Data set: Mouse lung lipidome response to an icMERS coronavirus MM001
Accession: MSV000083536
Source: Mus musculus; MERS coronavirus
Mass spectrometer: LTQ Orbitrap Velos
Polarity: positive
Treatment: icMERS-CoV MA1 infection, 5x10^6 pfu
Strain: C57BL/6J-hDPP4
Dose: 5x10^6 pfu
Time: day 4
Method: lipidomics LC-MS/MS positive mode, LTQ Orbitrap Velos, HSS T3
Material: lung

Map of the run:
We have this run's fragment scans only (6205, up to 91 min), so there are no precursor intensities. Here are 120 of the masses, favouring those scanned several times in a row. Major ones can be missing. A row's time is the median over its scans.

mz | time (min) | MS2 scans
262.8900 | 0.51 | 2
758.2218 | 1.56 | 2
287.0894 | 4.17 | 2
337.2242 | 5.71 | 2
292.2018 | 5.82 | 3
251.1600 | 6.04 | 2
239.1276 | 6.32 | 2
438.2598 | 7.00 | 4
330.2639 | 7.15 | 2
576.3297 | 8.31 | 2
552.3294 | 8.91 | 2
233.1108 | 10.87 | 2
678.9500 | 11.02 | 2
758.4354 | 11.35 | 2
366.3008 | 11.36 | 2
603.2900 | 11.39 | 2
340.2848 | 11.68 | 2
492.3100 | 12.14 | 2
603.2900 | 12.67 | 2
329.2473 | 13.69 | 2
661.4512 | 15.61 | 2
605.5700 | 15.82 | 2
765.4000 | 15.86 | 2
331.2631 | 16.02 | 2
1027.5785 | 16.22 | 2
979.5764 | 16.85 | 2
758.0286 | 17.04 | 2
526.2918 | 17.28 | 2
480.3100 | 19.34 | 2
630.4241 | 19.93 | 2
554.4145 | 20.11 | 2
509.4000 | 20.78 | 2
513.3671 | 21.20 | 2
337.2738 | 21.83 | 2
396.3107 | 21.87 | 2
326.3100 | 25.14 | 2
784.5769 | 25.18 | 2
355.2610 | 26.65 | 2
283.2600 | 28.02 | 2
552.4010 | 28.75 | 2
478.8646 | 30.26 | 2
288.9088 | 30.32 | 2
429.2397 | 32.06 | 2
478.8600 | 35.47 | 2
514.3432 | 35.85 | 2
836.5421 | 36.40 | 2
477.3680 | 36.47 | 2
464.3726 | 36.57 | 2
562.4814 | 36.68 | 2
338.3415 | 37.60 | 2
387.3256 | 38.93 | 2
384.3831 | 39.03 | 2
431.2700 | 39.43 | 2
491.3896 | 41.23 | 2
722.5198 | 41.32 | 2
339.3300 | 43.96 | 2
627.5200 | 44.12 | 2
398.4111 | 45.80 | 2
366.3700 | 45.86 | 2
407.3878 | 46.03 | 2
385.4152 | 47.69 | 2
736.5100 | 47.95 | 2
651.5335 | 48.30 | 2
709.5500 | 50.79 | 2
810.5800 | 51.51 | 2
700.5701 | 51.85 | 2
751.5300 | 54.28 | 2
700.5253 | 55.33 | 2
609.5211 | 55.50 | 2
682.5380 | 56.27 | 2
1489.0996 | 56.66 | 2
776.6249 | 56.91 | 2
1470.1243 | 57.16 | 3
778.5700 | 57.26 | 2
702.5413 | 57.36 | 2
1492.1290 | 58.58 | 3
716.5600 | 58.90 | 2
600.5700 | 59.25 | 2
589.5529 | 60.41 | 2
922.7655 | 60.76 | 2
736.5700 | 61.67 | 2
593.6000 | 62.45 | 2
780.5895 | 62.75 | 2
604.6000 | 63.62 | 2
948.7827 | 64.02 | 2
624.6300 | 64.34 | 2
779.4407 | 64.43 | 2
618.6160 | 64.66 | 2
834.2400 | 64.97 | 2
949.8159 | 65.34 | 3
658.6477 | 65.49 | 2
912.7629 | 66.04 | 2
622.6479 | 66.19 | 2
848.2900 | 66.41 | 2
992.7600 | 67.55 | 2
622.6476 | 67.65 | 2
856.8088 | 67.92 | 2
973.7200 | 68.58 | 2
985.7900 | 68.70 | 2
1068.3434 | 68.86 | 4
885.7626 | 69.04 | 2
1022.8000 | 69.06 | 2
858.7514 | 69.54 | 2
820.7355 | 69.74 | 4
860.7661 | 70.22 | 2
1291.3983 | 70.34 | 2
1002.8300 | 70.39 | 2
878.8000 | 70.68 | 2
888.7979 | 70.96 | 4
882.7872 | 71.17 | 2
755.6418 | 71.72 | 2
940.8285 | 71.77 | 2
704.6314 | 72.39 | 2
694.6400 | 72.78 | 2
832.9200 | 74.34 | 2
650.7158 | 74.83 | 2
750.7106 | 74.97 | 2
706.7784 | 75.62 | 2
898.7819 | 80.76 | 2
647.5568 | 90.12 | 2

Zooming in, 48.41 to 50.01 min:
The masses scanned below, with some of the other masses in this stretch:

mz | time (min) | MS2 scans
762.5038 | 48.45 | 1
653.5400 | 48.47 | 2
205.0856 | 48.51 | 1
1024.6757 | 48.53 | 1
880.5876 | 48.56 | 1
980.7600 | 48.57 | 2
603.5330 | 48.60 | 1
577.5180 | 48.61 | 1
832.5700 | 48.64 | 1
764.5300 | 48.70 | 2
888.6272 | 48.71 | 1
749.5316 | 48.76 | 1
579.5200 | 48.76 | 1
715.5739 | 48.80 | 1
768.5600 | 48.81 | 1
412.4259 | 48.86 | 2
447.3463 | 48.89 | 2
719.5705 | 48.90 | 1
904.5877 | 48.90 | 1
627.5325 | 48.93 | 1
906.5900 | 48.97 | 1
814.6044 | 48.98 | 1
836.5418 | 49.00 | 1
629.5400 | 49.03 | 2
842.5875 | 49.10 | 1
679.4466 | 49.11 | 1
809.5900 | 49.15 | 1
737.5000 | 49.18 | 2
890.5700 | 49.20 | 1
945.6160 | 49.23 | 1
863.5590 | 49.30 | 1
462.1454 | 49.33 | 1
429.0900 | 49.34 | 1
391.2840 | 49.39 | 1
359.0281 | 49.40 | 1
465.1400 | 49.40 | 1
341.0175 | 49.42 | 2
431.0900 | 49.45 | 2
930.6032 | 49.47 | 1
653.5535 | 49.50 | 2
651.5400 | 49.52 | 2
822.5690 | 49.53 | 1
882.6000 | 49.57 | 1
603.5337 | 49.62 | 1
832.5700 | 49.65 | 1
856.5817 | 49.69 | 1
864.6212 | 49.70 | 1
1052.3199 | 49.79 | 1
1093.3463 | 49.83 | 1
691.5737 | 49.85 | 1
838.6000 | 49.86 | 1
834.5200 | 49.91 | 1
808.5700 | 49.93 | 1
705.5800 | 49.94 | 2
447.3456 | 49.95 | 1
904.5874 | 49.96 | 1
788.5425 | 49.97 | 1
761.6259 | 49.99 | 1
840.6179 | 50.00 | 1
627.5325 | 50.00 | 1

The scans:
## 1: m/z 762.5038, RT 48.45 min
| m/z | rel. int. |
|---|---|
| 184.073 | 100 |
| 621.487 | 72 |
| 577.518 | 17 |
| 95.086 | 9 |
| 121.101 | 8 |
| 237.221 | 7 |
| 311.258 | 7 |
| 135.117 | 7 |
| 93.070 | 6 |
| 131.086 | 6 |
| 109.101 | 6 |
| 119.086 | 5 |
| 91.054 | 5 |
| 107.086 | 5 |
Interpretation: Ion formula C43H73NO8P+; adduct and structure open. Estimated probability 1.00.
Annotated peaks:
- m/z 91.054 C7H7+
- m/z 93.070 C7H9+
- m/z 95.086 C7H11+
- m/z 107.086 C8H11+
- m/z 109.101 C8H13+
- m/z 119.086 C9H11+
- m/z 121.101 C9H13+
- m/z 131.086 C10H11+
- m/z 135.117 C10H15+
- m/z 184.073 C5H15NO4P+
- m/z 237.221 C16H29O+
- m/z 311.258 C19H35O3+
- m/z 577.518 C37H69O4+
- m/z 621.487 C41H65O4+

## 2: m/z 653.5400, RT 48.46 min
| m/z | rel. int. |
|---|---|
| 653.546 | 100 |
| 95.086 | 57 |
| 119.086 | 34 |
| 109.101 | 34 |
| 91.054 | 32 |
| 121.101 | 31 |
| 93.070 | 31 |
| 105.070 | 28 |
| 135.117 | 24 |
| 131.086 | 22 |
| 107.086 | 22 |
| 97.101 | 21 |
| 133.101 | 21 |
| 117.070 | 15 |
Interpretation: Fragments with one fitting formula: 135.117 C10H15+, 133.101 C10H13+, 131.086 C10H11+, 121.101 C9H13+, 119.086 C9H11+, 117.070 C9H9+, 109.101 C8H13+, 107.086 C8H11+, 105.070 C8H9+, 97.101 C7H13+, 95.086 C7H11+, 93.070 C7H9+, 91.054 C7H7+. Possible markers: 91.054 (benzyl or tropylium). Formula candidates: C43H74O2P+, score 0.09. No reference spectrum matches.

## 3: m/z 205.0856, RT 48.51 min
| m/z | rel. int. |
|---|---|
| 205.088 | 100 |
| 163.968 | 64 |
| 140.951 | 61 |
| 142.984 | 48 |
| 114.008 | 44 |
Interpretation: Tentative composition C12H13O3+.

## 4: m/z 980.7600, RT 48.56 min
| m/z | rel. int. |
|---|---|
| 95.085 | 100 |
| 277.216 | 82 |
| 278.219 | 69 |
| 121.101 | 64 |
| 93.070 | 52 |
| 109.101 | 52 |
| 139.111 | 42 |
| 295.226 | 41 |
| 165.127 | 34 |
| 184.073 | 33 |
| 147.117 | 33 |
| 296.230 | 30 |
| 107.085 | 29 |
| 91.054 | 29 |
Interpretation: Fragments with one fitting formula: 147.117 C11H15+, 121.101 C9H13+, 109.101 C8H13+, 107.085 C8H11+, 95.085 C7H11+, 93.070 C7H9+, 91.054 C7H7+. Possible markers: 91.054 (benzyl or tropylium). No confident formula. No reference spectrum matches.

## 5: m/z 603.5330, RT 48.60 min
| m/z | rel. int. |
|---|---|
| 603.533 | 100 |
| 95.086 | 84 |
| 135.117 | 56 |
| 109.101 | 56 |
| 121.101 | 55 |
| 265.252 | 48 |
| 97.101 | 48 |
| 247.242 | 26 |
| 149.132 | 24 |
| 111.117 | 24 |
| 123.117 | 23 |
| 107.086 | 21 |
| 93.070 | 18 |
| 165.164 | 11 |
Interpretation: Likely formula C39H72O5 ([M+H-H2O]+, ion C39H71O4+). Estimated probability 0.96. Class: Glycerolipids.
Annotated peaks:
- m/z 93.070 C7H9+
- m/z 95.086 C7H11+
- m/z 97.101 C7H13+
- m/z 107.086 C8H11+
- m/z 109.101 C8H13+
- m/z 111.117 C8H15+
- m/z 121.101 C9H13+
- m/z 123.117 C9H15+
- m/z 135.117 C10H15+
- m/z 149.132 C11H17+
- m/z 165.164 C12H21+
- m/z 247.242 C18H31+
- m/z 265.252 C18H33O+
- m/z 603.533 C39H71O4+ (precursor)

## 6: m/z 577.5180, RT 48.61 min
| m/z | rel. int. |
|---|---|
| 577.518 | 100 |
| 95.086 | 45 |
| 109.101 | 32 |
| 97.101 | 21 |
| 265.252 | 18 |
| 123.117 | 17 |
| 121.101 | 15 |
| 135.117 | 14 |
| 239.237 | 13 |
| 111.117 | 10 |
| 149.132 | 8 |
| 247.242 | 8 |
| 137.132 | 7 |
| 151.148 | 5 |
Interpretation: Ion formula C37H69O4+; adduct and structure open. Estimated probability 1.00. Class: Glycerolipids.
Annotated peaks:
- m/z 95.086 C7H11+
- m/z 97.101 C7H13+
- m/z 109.101 C8H13+
- m/z 111.117 C8H15+
- m/z 121.101 C9H13+
- m/z 123.117 C9H15+
- m/z 135.117 C10H15+
- m/z 137.132 C10H17+
- m/z 149.132 C11H17+
- m/z 151.148 C11H19+
- m/z 239.237 C16H31O+
- m/z 247.242 C18H31+
- m/z 265.252 C18H33O+
- m/z 577.518 C37H69O4+ (precursor)

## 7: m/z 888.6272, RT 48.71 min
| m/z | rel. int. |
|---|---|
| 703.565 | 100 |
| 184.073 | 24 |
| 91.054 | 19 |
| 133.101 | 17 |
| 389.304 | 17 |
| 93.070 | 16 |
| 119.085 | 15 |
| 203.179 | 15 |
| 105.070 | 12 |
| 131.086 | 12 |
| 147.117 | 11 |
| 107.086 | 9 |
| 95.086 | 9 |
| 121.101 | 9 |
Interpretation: Fragments with one fitting formula: 147.117 C11H15+, 133.101 C10H13+, 131.086 C10H11+, 121.101 C9H13+, 119.085 C9H11+, 107.086 C8H11+, 105.070 C8H9+, 95.086 C7H11+, 93.070 C7H9+, 91.054 C7H7+. Possible markers: 91.054 (benzyl or tropylium). No confident formula. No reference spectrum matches.

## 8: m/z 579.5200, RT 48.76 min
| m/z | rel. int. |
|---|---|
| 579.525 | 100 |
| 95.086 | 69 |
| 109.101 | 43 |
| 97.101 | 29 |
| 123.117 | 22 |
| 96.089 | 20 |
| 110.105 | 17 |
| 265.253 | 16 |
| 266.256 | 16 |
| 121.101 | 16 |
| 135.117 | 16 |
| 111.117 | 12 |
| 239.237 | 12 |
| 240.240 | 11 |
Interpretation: Fragments with one fitting formula: 135.117 C10H15+, 123.117 C9H15+, 121.101 C9H13+, 111.117 C8H15+, 109.101 C8H13+, 97.101 C7H13+, 95.086 C7H11+. No confident formula. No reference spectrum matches.

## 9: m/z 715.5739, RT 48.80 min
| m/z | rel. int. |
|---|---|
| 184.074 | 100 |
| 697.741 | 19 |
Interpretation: SM 35:2;O2, C40H79N2O6P, [M+H]+; sphingomyelin by its class-specific fragments. Sum composition; the individual chains are not resolved.
Annotated peaks:
- m/z 184.074 C5H15NO4P+

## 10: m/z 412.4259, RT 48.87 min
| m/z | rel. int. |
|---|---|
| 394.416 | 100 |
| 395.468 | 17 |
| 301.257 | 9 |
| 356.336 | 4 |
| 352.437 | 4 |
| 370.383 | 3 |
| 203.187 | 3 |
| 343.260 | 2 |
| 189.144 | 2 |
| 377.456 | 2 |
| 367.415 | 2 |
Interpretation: Neutral losses: H2O to 394.416. Formula candidates: C25H54N3O+, score 0.16. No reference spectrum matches.

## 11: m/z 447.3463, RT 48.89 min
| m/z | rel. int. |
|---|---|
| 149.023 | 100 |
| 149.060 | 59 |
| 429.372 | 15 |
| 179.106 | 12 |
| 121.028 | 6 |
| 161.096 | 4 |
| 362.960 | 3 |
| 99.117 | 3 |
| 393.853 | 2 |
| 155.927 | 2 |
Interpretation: Tentative composition C28H47O4+. Estimated probability 0.84.
Annotated peaks:
- m/z 121.028 C7H5O2+
- m/z 149.023 C8H5O3+
- m/z 149.060 C9H9O2+
- m/z 161.096 C11H13O+
- m/z 179.106 C11H15O2+

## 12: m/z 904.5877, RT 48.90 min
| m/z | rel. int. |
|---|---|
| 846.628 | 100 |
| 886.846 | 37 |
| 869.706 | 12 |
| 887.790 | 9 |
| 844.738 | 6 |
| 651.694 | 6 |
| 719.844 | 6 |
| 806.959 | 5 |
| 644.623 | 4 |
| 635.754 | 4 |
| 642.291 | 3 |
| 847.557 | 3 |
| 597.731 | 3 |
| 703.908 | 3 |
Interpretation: Tentative composition C47H87NO13P+. Much of the strong signal is not assigned to this ion.

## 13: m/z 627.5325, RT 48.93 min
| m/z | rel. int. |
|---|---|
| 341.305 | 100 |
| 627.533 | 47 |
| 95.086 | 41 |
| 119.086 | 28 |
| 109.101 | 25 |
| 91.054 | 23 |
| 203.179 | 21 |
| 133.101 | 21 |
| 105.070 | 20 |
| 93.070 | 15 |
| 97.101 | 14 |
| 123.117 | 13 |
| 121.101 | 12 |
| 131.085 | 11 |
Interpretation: Likely formula C41H72O5 ([M+H-H2O]+, ion C41H71O4+). Estimated probability 0.95.
Annotated peaks:
- m/z 91.054 C7H7+
- m/z 93.070 C7H9+
- m/z 95.086 C7H11+
- m/z 97.101 C7H13+
- m/z 105.070 C8H9+
- m/z 109.101 C8H13+
- m/z 119.086 C9H11+
- m/z 121.101 C9H13+
- m/z 123.117 C9H15+
- m/z 131.085 C10H11+
- m/z 133.101 C10H13+
- m/z 203.179 C15H23+
- m/z 341.305 C21H41O3+
- m/z 627.533 C41H71O4+ (precursor)

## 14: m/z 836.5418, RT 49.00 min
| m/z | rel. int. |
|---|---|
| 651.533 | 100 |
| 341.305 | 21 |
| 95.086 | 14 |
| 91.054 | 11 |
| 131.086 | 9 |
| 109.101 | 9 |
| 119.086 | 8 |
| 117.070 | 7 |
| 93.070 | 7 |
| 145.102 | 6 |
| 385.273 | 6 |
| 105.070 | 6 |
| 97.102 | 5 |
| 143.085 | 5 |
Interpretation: Fragments are those of a phosphatidylserine. Mass fits PS 40:6, C46H78NO10P, as [M+H]+. Only the total of carbons and double bonds is known.
Annotated peaks:
- m/z 91.054 C7H7+
- m/z 93.070 C7H9+
- m/z 95.086 C7H11+
- m/z 97.102 C7H13+
- m/z 105.070 C8H9+
- m/z 109.101 C8H13+
- m/z 117.070 C9H9+
- m/z 119.086 C9H11+
- m/z 131.086 C10H11+
- m/z 143.085 C11H11+
- m/z 145.102 C11H13+
- m/z 341.305 C21H41O3+

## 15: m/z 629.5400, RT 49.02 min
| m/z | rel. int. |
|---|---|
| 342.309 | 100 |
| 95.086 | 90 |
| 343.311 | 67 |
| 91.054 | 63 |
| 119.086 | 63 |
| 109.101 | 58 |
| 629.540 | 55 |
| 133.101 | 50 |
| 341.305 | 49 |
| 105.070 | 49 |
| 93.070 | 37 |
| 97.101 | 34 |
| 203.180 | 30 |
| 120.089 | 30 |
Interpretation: Fragments with one fitting formula: 133.101 C10H13+, 119.086 C9H11+, 109.101 C8H13+, 105.070 C8H9+, 97.101 C7H13+, 95.086 C7H11+, 93.070 C7H9+, 91.054 C7H7+. Possible markers: 91.054 (benzyl or tropylium). No confident formula. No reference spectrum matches.

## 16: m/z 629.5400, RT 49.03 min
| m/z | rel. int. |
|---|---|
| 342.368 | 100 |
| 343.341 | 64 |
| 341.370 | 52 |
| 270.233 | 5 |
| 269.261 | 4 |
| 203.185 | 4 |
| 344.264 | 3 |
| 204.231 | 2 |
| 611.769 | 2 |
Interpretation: Tentative composition C41H71O4+. What was isolated is the M+2 isotope of that ion.

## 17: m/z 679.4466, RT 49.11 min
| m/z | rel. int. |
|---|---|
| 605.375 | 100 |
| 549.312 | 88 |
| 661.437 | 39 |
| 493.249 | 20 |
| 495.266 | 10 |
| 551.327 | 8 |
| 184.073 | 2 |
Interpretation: Neutral losses: H2O to 661.437. Formula candidates: C44H59N2O4+, score 0.28. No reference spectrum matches.

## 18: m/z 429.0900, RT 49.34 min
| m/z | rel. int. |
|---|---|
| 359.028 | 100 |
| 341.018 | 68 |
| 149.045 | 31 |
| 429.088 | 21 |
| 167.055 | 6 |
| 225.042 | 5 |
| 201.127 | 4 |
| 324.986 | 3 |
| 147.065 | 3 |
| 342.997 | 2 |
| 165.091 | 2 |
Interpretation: Reads as siloxane background ion. Estimated probability 0.95.

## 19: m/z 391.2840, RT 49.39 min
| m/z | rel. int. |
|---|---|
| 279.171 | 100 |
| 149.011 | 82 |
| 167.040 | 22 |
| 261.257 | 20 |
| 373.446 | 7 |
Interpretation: Tentative composition C24H39O4+. A better scan would help confirm this. Much of the strong signal is not assigned to this ion.

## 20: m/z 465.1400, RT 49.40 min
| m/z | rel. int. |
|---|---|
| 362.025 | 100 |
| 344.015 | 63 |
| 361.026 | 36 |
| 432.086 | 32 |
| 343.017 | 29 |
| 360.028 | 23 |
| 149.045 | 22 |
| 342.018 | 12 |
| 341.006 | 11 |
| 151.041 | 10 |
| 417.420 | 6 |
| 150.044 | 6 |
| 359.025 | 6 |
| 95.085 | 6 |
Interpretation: Fragments with one fitting formula: 95.085 C7H11+. No confident formula. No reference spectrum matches.

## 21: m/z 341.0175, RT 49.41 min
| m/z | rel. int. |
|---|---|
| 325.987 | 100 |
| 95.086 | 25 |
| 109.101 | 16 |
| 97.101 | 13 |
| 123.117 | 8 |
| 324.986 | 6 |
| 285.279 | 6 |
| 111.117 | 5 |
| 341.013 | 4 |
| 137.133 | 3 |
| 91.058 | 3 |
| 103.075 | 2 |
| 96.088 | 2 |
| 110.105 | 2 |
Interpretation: Fragments with one fitting formula: 123.117 C9H15+, 109.101 C8H13+, 97.101 C7H13+, 95.086 C7H11+. No confident formula. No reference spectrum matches.

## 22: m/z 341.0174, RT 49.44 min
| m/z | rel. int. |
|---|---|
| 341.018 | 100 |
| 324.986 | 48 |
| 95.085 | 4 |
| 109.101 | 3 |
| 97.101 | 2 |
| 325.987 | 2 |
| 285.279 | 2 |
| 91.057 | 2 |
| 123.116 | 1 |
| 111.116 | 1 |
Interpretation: Fragments with one fitting formula: 109.101 C8H13+, 95.085 C7H11+. No confident formula. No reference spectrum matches.

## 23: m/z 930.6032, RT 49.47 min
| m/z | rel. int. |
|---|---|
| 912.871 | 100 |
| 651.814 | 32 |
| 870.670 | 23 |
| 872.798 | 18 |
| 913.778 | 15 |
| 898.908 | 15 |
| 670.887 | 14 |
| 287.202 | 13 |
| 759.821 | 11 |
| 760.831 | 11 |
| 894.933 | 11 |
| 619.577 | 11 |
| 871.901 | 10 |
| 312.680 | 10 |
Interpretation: Tentative composition C49H89NO13P+. Much of the strong signal is not assigned to this ion.

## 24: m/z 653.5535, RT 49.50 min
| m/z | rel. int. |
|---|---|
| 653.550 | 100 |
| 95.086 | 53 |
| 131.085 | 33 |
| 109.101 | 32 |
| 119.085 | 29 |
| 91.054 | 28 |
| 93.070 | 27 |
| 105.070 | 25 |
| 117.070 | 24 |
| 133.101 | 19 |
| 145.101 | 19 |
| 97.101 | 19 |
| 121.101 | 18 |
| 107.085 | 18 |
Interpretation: Ion formula C43H73O4+; adduct and structure open. Estimated probability 0.98. Class: Glycerolipids.
Annotated peaks:
- m/z 91.054 C7H7+
- m/z 93.070 C7H9+
- m/z 95.086 C7H11+
- m/z 97.101 C7H13+
- m/z 105.070 C8H9+
- m/z 107.085 C8H11+
- m/z 109.101 C8H13+
- m/z 117.070 C9H9+
- m/z 119.085 C9H11+
- m/z 121.101 C9H13+
- m/z 131.085 C10H11+
- m/z 133.101 C10H13+
- m/z 145.101 C11H13+
- m/z 653.550 C43H73O4+ (precursor)

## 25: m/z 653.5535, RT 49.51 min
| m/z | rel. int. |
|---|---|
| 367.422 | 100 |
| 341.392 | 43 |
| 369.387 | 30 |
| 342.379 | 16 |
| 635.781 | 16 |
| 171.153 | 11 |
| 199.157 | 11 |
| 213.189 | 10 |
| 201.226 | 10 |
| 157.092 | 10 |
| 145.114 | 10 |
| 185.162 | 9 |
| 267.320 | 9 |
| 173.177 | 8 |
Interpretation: Ion formula C43H73O4+; adduct and structure open. A better scan would help confirm this.

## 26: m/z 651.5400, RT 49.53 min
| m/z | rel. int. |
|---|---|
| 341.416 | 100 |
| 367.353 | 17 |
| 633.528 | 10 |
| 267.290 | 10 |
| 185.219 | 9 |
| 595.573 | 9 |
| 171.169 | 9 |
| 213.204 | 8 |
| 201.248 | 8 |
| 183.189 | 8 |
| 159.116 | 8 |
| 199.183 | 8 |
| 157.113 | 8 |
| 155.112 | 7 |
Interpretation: Neutral losses: H2O to 633.528. Fragments with one fitting formula: 159.116 C12H15+. No confident formula. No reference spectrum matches.

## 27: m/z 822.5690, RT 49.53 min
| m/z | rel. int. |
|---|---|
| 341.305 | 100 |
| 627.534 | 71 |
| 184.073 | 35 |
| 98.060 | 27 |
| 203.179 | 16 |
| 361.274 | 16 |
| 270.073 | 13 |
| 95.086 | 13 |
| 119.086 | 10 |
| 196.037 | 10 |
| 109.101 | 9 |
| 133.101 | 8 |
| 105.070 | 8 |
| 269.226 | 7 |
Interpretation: Probably PS O-40:6, C46H80NO9P, as [M+H]+. Estimated probability 0.81.
Annotated peaks:
- m/z 95.086 C7H11+
- m/z 98.060 C5H8NO+
- m/z 105.070 C8H9+
- m/z 109.101 C8H13+
- m/z 119.086 C9H11+
- m/z 133.101 C10H13+
- m/z 184.073 C5H15NO4P+
- m/z 196.037 C5H11NO5P+
- m/z 203.179 C15H23+
- m/z 269.226 C20H29+
- m/z 270.073 C8H17NO7P+
- m/z 341.305 C21H41O3+
- m/z 361.274 C23H37O3+
- m/z 627.534 C41H71O4+

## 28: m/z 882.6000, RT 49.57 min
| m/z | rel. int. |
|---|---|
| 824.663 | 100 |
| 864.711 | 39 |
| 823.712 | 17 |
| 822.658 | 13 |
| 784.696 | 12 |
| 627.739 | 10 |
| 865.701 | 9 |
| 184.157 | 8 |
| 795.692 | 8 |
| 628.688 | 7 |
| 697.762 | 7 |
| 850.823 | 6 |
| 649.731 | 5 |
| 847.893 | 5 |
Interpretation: Tentative composition C52H85NO8P+. Much of the strong signal is not assigned to this ion.

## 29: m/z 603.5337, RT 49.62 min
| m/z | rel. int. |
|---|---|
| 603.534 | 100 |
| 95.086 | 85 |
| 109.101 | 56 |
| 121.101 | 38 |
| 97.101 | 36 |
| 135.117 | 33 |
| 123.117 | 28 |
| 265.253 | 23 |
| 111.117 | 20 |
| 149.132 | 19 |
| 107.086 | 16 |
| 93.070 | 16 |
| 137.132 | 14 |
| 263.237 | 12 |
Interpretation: Likely formula C39H72O5 ([M+H-H2O]+, ion C39H71O4+). Estimated probability 0.91. Class: Glycerolipids.
Annotated peaks:
- m/z 93.070 C7H9+
- m/z 95.086 C7H11+
- m/z 97.101 C7H13+
- m/z 107.086 C8H11+
- m/z 109.101 C8H13+
- m/z 111.117 C8H15+
- m/z 121.101 C9H13+
- m/z 123.117 C9H15+
- m/z 135.117 C10H15+
- m/z 137.132 C10H17+
- m/z 149.132 C11H17+
- m/z 263.237 C18H31O+
- m/z 265.253 C18H33O+
- m/z 603.534 C39H71O4+ (precursor)

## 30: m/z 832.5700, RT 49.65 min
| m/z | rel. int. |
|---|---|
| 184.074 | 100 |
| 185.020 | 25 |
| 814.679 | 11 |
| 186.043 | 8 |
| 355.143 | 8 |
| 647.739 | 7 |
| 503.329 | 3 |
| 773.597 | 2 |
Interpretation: Tentative composition C44H83NO11P+. Estimated probability 0.66.
Possible structures for C44H82NO11P [M+H]+ (probability):
- p-isopgf2-pc, CCCCCCCCCCCCCCCC(=O)OCC(COP(=O)([O-])OCC[N+](C)(C)C)OC(=O)CCCC=CCC1C(O)CC(O)C1C=CC(O)CCCCC (0.26)
- CCCCCCCCCCCCCCCCOCC(COP(=O)([O-])OCC[N+](C)(C)C)OC(=O)CCCC=CCC1C2CC(OO2)C1C=CC(CCCCC)OO (0.04)
- something else (0.70)
Annotated peaks:
- m/z 185.020 C4H10O6P+
- m/z 355.143 C21H24O3P+

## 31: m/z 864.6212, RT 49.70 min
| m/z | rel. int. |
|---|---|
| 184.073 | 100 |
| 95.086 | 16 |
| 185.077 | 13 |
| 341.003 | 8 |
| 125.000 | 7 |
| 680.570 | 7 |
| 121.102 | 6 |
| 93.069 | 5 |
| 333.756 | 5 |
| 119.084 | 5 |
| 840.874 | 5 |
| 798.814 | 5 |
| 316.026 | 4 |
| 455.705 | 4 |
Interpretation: Fragments with one fitting formula: 121.102 C9H13+, 95.086 C7H11+. No confident formula. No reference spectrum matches.

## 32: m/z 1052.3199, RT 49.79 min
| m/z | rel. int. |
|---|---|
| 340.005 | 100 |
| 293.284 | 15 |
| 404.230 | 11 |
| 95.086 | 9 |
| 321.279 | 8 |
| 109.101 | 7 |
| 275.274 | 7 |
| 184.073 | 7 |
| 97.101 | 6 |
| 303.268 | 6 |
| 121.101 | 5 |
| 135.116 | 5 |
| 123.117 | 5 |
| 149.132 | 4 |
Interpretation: Fragments with one fitting formula: 121.101 C9H13+, 109.101 C8H13+, 97.101 C7H13+, 95.086 C7H11+. No confident formula. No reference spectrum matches.

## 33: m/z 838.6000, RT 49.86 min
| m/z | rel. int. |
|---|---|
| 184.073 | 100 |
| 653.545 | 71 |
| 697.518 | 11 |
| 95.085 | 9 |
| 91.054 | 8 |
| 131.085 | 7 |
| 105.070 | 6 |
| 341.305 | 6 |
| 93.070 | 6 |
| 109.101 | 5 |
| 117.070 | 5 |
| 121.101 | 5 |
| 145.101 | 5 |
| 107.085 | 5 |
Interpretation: Fragments with one fitting formula: 131.085 C10H11+, 117.070 C9H9+, 109.101 C8H13+, 105.070 C8H9+, 95.085 C7H11+, 93.070 C7H9+, 91.054 C7H7+. No confident formula. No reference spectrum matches.

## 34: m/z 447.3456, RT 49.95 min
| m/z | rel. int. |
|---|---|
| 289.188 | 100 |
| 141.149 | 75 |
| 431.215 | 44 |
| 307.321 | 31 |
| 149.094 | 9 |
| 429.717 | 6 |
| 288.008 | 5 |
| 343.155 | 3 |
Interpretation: Tentative composition C28H47O4+. Much of the strong signal is not assigned to this ion.

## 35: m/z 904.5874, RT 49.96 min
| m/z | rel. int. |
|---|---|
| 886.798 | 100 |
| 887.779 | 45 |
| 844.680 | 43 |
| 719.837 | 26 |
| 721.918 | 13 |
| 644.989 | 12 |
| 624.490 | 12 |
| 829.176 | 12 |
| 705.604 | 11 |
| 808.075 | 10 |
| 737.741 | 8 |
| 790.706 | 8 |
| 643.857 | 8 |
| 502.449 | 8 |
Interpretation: Tentative composition C47H87NO13P+. Much of the strong signal is not assigned to this ion.

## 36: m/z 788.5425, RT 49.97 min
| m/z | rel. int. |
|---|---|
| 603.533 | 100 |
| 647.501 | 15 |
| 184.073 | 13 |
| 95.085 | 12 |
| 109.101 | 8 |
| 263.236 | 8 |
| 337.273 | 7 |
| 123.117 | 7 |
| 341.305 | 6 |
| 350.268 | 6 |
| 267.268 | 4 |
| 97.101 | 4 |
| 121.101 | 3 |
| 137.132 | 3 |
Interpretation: [M+H]+ of PS 36:2, C42H78NO10P (rule-based lipid annotation). Sum composition; the individual chains are not resolved.
Annotated peaks:
- m/z 95.085 C7H11+
- m/z 109.101 C8H13+
- m/z 123.117 C9H15+
- m/z 263.236 C18H31O+
- m/z 337.273 C21H37O3+
- m/z 341.305 C21H41O3+
- m/z 350.268 C21H36NO3+
- m/z 603.533 C39H71O4+
- m/z 647.501 C36H72O7P+

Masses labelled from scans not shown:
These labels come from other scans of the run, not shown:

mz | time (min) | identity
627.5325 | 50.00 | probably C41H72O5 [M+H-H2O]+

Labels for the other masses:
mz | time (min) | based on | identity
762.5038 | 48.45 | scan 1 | C43H73NO8P+
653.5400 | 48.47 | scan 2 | not assigned
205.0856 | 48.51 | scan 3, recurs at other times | tentatively C12H13O3+ (perhaps background, or a peak's tail)
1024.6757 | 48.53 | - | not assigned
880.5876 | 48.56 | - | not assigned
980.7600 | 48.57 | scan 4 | not assigned
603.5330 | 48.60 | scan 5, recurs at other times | probably C39H72O5 [M+H-H2O]+ (perhaps background, or a peak's tail)
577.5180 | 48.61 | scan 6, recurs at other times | C37H69O4+ (perhaps background, or a peak's tail)
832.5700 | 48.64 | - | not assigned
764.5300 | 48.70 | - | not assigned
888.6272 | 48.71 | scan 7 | not assigned
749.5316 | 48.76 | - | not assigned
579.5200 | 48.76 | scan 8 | not assigned
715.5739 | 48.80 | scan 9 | SM 35:2;O2, C40H79N2O6P [M+H]+
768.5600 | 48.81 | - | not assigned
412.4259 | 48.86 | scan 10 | not assigned
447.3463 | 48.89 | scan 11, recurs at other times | tentatively C28H47O4+ (perhaps background, or a peak's tail)
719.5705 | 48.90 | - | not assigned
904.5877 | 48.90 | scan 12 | tentatively C47H87NO13P+ (the spectrum may be mixed)
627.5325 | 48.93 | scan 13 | probably C41H72O5 [M+H-H2O]+
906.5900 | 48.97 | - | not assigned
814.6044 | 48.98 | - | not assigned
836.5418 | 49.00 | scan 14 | PS 40:6, C46H78NO10P [M+H]+
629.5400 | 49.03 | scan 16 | perhaps an isotope peak of C41H71O4+
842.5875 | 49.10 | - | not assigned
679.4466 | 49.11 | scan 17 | not assigned
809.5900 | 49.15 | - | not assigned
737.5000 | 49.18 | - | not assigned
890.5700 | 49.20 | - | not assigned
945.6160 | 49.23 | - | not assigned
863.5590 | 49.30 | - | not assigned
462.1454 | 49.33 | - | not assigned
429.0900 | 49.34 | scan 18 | probably a siloxane background ion
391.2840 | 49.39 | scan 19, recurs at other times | tentatively C24H39O4+ (the spectrum may be mixed) (perhaps background, or a peak's tail)
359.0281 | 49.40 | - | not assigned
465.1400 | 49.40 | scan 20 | not assigned
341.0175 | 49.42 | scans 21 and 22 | not assigned
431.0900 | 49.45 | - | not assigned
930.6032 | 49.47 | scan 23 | tentatively C49H89NO13P+ (the spectrum may be mixed)
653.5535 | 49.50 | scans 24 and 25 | C43H73O4+
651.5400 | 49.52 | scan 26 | not assigned
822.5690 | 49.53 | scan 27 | likely PS O-40:6, C46H80NO9P [M+H]+
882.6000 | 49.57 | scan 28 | tentatively C52H85NO8P+ (the spectrum may be mixed)
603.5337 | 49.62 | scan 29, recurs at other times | probably C39H72O5 [M+H-H2O]+ (perhaps background, or a peak's tail)
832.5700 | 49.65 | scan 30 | tentatively C44H83NO11P+
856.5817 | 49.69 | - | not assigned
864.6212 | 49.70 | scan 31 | not assigned
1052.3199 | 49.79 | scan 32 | not assigned
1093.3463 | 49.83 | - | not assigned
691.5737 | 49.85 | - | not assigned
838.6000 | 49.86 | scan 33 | not assigned
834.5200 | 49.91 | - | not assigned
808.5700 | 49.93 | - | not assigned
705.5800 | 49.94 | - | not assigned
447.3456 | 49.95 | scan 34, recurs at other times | tentatively C28H47O4+ (the spectrum may be mixed) (perhaps background, or a peak's tail)
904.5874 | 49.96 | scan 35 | tentatively C47H87NO13P+ (the spectrum may be mixed)
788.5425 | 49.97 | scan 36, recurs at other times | PS 36:2, C42H78NO10P [M+H]+ (perhaps background, or a peak's tail)
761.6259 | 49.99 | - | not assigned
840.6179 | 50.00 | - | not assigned